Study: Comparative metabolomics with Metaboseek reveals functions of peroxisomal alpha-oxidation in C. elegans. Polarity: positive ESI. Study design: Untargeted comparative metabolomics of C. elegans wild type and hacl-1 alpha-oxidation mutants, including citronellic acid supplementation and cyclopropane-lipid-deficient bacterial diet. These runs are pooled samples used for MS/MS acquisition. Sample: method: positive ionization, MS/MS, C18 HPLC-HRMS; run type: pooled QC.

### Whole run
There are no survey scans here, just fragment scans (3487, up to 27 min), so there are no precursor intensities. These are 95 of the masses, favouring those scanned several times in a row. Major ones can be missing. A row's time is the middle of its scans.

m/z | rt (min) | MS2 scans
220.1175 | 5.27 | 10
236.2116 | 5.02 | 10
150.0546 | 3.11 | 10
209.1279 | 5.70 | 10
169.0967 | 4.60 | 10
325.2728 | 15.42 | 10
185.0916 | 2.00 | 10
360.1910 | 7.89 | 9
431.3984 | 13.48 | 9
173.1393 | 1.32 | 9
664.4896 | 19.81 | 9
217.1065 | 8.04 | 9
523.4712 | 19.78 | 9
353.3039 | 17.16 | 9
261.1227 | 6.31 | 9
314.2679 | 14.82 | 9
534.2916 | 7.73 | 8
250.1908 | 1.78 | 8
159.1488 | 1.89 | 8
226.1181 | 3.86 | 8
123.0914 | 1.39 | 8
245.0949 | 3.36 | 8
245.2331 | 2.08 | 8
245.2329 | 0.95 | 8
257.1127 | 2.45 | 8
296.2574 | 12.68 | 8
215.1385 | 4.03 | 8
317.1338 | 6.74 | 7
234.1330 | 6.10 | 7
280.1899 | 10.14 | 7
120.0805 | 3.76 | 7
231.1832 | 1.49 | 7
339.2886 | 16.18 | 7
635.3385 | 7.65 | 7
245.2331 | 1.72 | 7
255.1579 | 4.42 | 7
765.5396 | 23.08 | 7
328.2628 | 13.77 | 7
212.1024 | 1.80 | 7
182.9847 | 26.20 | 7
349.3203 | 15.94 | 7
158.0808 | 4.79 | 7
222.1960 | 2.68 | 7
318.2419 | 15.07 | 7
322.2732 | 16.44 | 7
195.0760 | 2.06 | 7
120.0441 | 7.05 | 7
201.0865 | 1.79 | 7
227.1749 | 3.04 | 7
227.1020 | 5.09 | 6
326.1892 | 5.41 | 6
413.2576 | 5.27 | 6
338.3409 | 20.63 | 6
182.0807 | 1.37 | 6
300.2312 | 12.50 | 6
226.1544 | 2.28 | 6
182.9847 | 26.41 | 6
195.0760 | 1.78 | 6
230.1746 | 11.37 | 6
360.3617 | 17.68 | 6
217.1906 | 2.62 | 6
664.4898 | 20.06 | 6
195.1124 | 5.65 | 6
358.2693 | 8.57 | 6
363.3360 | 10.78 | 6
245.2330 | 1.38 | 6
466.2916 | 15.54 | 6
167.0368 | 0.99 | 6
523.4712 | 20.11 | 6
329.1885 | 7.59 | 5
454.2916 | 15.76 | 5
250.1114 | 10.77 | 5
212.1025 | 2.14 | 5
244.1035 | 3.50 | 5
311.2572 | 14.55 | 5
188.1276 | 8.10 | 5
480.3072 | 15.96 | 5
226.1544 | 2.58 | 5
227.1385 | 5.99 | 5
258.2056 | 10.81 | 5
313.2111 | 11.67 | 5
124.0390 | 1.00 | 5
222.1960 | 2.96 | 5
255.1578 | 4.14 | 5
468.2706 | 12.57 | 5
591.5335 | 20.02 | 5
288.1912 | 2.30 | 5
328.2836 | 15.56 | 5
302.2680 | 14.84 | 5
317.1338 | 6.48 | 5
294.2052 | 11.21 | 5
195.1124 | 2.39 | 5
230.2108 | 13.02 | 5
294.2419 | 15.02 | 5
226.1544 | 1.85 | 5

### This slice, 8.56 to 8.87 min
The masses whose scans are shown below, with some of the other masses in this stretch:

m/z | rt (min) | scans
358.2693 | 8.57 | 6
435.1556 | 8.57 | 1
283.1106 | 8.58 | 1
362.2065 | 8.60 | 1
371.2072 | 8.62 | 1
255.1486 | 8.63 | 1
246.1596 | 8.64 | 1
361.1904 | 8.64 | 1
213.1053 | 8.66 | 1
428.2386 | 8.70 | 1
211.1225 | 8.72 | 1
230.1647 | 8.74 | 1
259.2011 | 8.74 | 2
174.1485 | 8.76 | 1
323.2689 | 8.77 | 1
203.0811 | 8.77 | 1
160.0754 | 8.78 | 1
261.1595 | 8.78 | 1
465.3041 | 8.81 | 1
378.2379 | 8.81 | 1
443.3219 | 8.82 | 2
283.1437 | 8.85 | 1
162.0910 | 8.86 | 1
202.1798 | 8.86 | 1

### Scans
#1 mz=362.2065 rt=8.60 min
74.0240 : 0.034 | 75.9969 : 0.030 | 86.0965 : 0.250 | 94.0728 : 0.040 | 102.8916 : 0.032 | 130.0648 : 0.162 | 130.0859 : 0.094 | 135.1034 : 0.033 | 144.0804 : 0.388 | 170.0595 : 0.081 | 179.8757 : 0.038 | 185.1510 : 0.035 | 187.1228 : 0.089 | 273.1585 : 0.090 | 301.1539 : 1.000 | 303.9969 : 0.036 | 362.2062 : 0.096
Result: Best ion formula, uncertain: C19H28N3O4+.
Candidates for C19H27N3O4 [M+H]+, with the chance of each: CCC(C)C(NC(=O)C(Cc1c[nH]c2ccccc12)[N+](C)(C)[O-])C(=O)O (0.23); CC(C)CC(NC(=O)C(Cc1c[nH]c2ccccc12)[N+](C)(C)[O-])C(=O)O (in silico) (0.10); something else (0.67)
Assigned peaks: 86.0965 C5H12N+; 130.0648 C9H8N+; 130.0859 C6H12NO2+; 144.0804 C10H10N+; 170.0595 C11H8NO+; 187.1228 C12H15N2+; 273.1585 C16H21N2O2+; 301.1539 C17H21N2O3+; 362.2062 C19H28N3O4+ (precursor)

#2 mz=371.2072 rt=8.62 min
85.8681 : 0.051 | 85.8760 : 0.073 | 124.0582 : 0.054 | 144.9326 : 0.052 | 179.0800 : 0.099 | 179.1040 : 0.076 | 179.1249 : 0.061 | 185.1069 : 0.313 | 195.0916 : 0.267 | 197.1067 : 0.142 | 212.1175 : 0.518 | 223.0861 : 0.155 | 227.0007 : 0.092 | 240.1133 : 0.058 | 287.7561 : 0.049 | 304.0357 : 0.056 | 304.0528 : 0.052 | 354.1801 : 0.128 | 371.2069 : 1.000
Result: Ion C20H27N4O3+, likely [M+H]+ of C20H26N4O3; structure open. Likely class: Carboxylic acids and derivatives.
Assigned peaks: 179.1040 C9H13N3O+•; 185.1069 C12H13N2+; 195.0916 C13H11N2+; 197.1067 C13H13N2+; 212.1175 C13H14N3+; 223.0861 C14H11N2O+; 240.1133 C14H14N3O+; 354.1801 C20H24N3O3+; 371.2069 C20H27N4O3+ (precursor)

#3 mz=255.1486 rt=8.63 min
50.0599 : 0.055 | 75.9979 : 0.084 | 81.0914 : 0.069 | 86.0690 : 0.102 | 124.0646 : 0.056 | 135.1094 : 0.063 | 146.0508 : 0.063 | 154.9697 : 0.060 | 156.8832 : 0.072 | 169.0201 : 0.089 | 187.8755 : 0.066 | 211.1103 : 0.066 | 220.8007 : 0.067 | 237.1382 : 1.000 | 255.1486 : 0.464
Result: Ion C16H19N2O+, likely [M+H]+ of C16H18N2O; structure open.
Candidates for C16H18N2O [M+H]+, with the chance of each: Setoclavine, CN1CC(C)(O)C=C2c3cccc4[nH]cc(c34)CC21 (0.24); Cc1cnc(C(O)C2CCc3cccnc32)c(C)c1 (0.05); Cc1ccc2c(c1)c1c3n2CC(O)CN=C3CCC1 (0.03); something else (0.68)
Assigned peaks: 237.1382 C16H17N2+; 255.1486 C16H19N2O+ (precursor)

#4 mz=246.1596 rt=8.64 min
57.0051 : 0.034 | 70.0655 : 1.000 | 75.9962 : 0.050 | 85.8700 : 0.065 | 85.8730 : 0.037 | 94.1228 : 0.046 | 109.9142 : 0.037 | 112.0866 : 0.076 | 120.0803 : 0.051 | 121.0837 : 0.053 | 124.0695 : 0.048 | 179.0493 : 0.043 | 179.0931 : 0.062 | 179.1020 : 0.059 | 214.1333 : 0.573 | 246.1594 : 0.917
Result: Mass differences fit CH4O to 214.1333. Candidate ion formulas, none certain: C14H20N3O+ 0.55. The first would be C14H19N3O as [M+H]+. If C14H20N3O+: fragment formulas: 214.1333 C13H16N3+, 120.0803 C8H10N+, 112.0866 C5H10N3+, 70.0655 C4H8N+. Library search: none.

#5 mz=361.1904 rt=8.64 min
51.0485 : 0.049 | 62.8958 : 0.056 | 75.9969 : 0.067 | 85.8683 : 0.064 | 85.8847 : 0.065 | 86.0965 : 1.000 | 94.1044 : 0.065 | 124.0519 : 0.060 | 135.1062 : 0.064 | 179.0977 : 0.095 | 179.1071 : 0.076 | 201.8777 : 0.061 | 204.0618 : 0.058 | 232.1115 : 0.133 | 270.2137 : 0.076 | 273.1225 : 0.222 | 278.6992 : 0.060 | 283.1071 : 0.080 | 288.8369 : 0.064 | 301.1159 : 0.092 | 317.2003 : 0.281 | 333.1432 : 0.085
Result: Mass differences fit CO2 to 317.2003. Small ions: 86.0965 C5H12N+. Commonly read as 86.0965 (leucine or isoleucine immonium), though other structures fit. Candidate ion formulas, none certain: C23H25N2O2+ 0.24. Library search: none.

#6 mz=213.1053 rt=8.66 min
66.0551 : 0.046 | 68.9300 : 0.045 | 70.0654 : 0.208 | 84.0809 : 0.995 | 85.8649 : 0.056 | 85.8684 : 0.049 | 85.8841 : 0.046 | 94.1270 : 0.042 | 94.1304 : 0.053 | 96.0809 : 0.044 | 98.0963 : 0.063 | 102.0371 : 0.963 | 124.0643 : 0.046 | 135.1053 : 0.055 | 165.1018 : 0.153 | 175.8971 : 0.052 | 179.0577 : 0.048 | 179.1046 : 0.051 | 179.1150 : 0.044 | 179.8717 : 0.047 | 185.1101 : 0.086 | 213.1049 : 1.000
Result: Best ion formula, uncertain: C10H17N2OS+. Likely class: Carboxylic acids and derivatives.
Assigned peaks: 70.0654 C4H8N+; 84.0809 C5H10N+; 96.0809 C6H10N+; 98.0963 C6H12N+; 102.0371 C4H8NS+; 165.1018 C9H13N2O+; 185.1101 C9H17N2S+; 213.1049 C10H17N2OS+ (precursor)

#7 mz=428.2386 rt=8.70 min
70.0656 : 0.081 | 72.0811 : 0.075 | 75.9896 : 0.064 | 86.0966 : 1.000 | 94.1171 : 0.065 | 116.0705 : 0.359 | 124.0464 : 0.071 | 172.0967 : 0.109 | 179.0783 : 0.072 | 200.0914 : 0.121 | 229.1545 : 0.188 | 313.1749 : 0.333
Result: Ion C20H34N3O7+, likely [M+H]+ of C20H33N3O7; structure open. Likely class: Carboxylic acids and derivatives.
Candidates for C20H33N3O7 [M+H]+, with the chance of each: CCC(C)C(NC(=O)C(NC(=O)CCC(=O)O)C(C)C)C(=O)N1CCCC1C(=O)O (in silico) (0.13); CC(C)CC(NC(=O)C(NC(=O)CCC(=O)O)C(C)C)C(=O)N1CCCC1C(=O)O (in silico) (0.10); something else (0.77)
Assigned peaks: 70.0656 C4H8N+; 72.0811 C4H10N+; 86.0966 C5H12N+; 116.0705 C5H10NO2+; 172.0967 C8H14NO3+; 200.0914 C9H14NO4+; 229.1545 C11H21N2O3+; 313.1749 C15H25N2O5+

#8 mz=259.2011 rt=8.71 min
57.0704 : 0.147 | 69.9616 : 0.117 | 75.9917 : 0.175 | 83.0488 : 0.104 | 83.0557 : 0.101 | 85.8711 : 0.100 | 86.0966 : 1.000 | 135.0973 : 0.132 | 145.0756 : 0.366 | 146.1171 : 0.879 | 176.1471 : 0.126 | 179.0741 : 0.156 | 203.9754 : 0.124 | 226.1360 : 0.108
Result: Ion C13H27N2O3+, likely [M+H]+ of C13H26N2O3; structure open. Likely class: Carboxylic acids and derivatives.
Candidates for C13H26N2O3 [M+H]+, with the chance of each: Leu-leu-ome, COC(=O)C(CC(C)C)NC(=O)C(N)CC(C)C (0.20); CCC(C)C(NC(=O)C(N)CC(C)C)C(=O)OC (in silico) (0.09); methyl 2-(3-isopentylureido)-3-methylpentanoate, CCC(C)C(NC(=O)NCCC(C)C)C(=O)OC (0.05); something else (0.66)
Assigned peaks: 57.0704 C4H9+; 83.0488 C5H7O+; 86.0966 C5H12N+; 146.1171 C7H16NO2+

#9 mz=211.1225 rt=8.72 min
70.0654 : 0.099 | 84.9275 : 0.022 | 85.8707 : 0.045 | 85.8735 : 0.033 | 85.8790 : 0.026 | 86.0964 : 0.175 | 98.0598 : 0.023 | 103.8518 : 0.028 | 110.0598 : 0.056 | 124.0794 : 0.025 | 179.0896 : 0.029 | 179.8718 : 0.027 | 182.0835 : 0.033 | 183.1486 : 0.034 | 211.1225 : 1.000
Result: Ion C14H15N2+, likely [M+H]+ of C14H14N2; structure open.

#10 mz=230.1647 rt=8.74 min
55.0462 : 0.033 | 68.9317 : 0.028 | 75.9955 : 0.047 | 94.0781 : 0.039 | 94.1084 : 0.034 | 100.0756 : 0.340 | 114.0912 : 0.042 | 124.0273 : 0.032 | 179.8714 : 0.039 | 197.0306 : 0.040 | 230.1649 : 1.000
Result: No formula scored well. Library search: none.

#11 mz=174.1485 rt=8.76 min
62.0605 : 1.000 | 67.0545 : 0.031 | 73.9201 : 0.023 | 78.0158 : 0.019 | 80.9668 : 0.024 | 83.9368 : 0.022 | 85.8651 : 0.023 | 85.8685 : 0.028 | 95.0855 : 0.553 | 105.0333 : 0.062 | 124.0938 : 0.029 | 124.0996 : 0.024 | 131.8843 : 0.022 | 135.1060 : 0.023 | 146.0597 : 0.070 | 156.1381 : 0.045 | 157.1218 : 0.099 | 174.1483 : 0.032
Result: Ion C9H20NO2+, likely [M+H]+ of C9H19NO2; structure open. Likely class: Organonitrogen compounds.
Candidates for C9H19NO2 [M+H]+, with the chance of each: N-(2-hydroxyethyl)heptanamide, CCCCCCC(=O)NCCO (0.44); N-(2-hydroxyethyl)-5-methylhexanamide, CC(C)CCCC(=O)NCCO (0.09); 1-(2-hydroxyethylamino)hept-1-en-2-ol, CCCCCC(O)=CNCCO (0.04); something else (0.43)
Assigned peaks: 62.0605 C2H8NO+; 95.0855 C7H11+; 156.1381 C9H18NO+; 157.1218 C9H17O2+; 174.1483 C9H20NO2+ (precursor)

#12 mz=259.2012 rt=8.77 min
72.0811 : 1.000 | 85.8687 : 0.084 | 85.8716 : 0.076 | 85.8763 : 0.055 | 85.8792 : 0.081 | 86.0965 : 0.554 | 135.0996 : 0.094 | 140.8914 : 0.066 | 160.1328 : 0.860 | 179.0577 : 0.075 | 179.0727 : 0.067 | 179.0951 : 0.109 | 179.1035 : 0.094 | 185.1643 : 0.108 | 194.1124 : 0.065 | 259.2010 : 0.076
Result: Ion C13H27N2O3+, likely [M+H]+ of C13H26N2O3; structure open. This scan alone may not settle the call.
Candidates for C13H26N2O3 [M+H]+, with the chance of each: Leu-leu-ome, COC(=O)C(CC(C)C)NC(=O)C(N)CC(C)C (0.18); CCC(C)C(NC(=O)C(N)CC(C)C)C(=O)OC (in silico) (0.08); methyl 2-(3-isopentylureido)-3-methylpentanoate, CCC(C)C(NC(=O)NCCC(C)C)C(=O)OC (0.05); something else (0.69)
Assigned peaks: 72.0811 C4H10N+; 86.0965 C5H12N+; 160.1328 C8H18NO2+; 185.1643 C10H21N2O+; 259.2010 C13H27N2O3+ (precursor)

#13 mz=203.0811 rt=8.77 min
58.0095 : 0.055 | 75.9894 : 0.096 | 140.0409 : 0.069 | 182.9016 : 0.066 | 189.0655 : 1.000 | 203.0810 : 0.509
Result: Ion C11H11N2O2+, likely [M+H]+ of C11H10N2O2; structure open.
Candidates for C11H10N2O2 [M+H]+, with the chance of each: methyl 5-phenyl-1H-imidazole-2-carboxylate, COC(=O)c1ncc(-c2ccccc2)[nH]1 (0.14); methyl 7-ethenylimidazo[1,5-a]pyridine-3-carboxylate, C=Cc1ccn2c(C(=O)OC)ncc2c1 (0.05); something else (0.81)
Assigned peaks: 189.0655 C10H9N2O2+; 203.0810 C11H11N2O2+ (precursor)

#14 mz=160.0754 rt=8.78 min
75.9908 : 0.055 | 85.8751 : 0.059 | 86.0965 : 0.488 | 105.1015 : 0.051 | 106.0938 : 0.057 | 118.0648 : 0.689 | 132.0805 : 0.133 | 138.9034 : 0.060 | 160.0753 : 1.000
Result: Tentatively Indole-3-acetaldehyde, O=CCc1c[nH]c2ccccc12 (C10H9NO, [M+H]+).
Candidates for C10H9NO [M+H]+, with the chance of each: Indole-3-acetaldehyde, O=CCc1c[nH]c2ccccc12 (0.52); 8,8a-dihydro-1H-azeto[1,2-a]indol-2-one, O=C1CC2Cc3ccccc3N12 (0.03); something else (0.45)
Assigned peaks: 118.0648 C8H8N+; 132.0805 C9H10N+; 160.0753 C10H10NO+ (precursor)

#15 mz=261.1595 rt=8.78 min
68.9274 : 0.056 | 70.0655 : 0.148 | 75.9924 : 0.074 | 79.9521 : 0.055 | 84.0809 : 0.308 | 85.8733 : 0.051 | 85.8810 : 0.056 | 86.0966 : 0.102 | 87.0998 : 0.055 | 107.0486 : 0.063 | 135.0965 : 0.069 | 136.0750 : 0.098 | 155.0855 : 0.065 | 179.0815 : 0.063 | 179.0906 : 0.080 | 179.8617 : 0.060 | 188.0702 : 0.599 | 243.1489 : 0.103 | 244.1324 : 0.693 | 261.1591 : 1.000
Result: Ion C15H21N2O2+, likely [M+H]+ of C15H20N2O2; structure open.
Assigned peaks: 70.0655 C4H8N+; 84.0809 C5H10N+; 86.0966 C5H12N+; 107.0486 C7H7O+; 136.0750 C8H10NO+; 155.0855 C12H11+; 179.0815 C9H11N2O2+; 188.0702 C11H10NO2+; 243.1489 C15H19N2O+; 244.1324 C15H18NO2+; 261.1591 C15H21N2O2+ (precursor)

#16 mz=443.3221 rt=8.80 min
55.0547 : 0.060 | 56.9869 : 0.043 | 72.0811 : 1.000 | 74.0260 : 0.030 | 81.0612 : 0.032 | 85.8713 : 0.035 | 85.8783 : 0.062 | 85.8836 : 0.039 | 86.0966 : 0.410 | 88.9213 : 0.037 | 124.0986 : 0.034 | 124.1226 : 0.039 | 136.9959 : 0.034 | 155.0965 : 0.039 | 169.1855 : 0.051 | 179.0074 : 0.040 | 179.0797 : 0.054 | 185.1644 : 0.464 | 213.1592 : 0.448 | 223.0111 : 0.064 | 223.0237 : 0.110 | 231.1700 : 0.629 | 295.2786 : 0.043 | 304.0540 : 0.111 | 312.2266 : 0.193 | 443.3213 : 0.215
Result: Ion C22H43N4O5+, likely [M+H]+ of C22H42N4O5; structure open. Likely class: Polypeptides.
Candidates for C22H42N4O5 [M+H]+, with the chance of each: CC(C)CC(NC(=O)C(NC(=O)C(CC(C)C)NC(=O)C(N)C(C)C)C(C)C)C(=O)O (0.11); something else (0.89)
Assigned peaks: 55.0547 C4H7+; 72.0811 C4H10N+; 86.0966 C5H12N+; 185.1644 C10H21N2O+; 213.1592 C11H21N2O2+; 231.1700 C11H23N2O3+; 312.2266 C16H30N3O3+; 443.3213 C22H43N4O5+ (precursor)

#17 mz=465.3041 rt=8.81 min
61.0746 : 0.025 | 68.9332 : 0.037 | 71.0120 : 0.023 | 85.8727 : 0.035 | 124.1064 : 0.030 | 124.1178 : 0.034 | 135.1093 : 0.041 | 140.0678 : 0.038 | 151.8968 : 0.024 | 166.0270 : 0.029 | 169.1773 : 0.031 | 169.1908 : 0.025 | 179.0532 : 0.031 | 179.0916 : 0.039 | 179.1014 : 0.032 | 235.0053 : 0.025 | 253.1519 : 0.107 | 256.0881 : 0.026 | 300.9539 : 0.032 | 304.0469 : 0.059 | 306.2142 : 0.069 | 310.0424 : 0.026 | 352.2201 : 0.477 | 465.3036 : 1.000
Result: Elutes with scan 16, and together they fit one molecule, C22H42N4O5, as [M+H]+ there and [M+Na]+ here. That would make the ion C22H42N4NaO5+.
Assigned peaks: 71.0120 C3H3O2+; 140.0678 C5H11NNaO2+; 179.0532 C5H8N4NaO2+; 179.1014 C6H15N2O4+; 253.1519 C11H22N2NaO3+; 306.2142 C15H29N3NaO2+; 352.2201 C16H31N3NaO4+; 465.3036 C22H42N4NaO5+ (precursor)

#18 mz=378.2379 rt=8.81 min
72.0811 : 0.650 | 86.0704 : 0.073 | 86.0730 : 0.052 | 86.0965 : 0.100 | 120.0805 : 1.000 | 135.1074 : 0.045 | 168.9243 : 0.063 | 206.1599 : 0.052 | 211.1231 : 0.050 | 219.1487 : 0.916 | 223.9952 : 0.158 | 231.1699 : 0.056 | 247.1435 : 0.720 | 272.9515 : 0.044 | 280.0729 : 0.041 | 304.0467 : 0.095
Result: [M+H]+ of C20H31N3O4; a weak lead is Phe-Leu-Val, CC(C)CC(NC(=O)C(N)Cc1ccccc1)C(=O)NC(C(=O)O)C(C)C or something close to it. Likely class: Polypeptides.
Assigned peaks: 72.0811 C4H10N+; 86.0704 C3H8N3+; 86.0965 C5H12N+; 120.0805 C8H10N+; 219.1487 C13H19N2O+; 231.1699 C11H23N2O3+; 247.1435 C14H19N2O2+

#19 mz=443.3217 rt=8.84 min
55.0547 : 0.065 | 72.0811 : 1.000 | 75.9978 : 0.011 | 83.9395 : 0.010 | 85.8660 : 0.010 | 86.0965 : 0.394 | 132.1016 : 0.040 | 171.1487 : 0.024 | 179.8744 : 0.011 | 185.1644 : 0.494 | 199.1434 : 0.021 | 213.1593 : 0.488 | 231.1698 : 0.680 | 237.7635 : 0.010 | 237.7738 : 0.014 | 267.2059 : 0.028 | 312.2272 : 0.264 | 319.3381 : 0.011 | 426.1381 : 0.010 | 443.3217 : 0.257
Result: Ion C22H43N4O5+, likely [M+H]+ of C22H42N4O5; structure open. Likely class: Polypeptides.
Candidates for C22H42N4O5 [M+H]+, with the chance of each: CC(C)CC(NC(=O)C(NC(=O)C(CC(C)C)NC(=O)C(N)C(C)C)C(C)C)C(=O)O (0.11); something else (0.89)
Assigned peaks: 55.0547 C4H7+; 72.0811 C4H10N+; 86.0965 C5H12N+; 185.1644 C10H21N2O+; 213.1593 C11H21N2O2+; 231.1698 C11H23N2O3+; 312.2272 C16H30N3O3+; 443.3217 C22H43N4O5+ (precursor)

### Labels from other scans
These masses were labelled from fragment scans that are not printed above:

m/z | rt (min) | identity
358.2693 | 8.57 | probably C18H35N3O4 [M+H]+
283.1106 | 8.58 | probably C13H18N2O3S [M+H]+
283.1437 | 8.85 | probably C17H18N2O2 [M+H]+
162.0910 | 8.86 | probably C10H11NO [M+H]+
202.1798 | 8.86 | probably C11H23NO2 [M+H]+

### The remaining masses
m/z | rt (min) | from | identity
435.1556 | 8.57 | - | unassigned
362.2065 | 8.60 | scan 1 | tentatively C19H28N3O4+
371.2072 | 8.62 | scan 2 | probably C20H26N4O3 [M+H]+
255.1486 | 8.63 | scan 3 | probably C16H18N2O [M+H]+
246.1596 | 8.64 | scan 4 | unassigned
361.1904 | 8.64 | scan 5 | unassigned
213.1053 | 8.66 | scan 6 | tentatively C10H17N2OS+
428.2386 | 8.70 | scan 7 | probably C20H33N3O7 [M+H]+
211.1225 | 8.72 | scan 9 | probably C14H14N2 [M+H]+
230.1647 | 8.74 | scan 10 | unassigned
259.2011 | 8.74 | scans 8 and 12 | probably C13H26N2O3 [M+H]+
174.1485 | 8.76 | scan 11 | probably C9H19NO2 [M+H]+
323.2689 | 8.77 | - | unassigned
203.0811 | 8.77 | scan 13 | probably C11H10N2O2 [M+H]+
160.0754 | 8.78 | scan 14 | tentatively Indole-3-acetaldehyde, C10H9NO [M+H]+
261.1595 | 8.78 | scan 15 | probably C15H20N2O2 [M+H]+
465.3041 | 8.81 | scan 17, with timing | probably [M+Na]+ of the molecule that gives 443.3219 (C22H42N4O5)
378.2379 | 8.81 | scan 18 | tentatively Phe-Leu-Val or an isomer, C20H31N3O4 [M+H]+
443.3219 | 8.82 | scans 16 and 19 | probably C22H42N4O5 [M+H]+

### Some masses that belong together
- At 8.82 min, 2 masses probably come from one molecule, C22H42N4O5: 443.3219 [M+H]+ and 465.3041 [M+Na]+.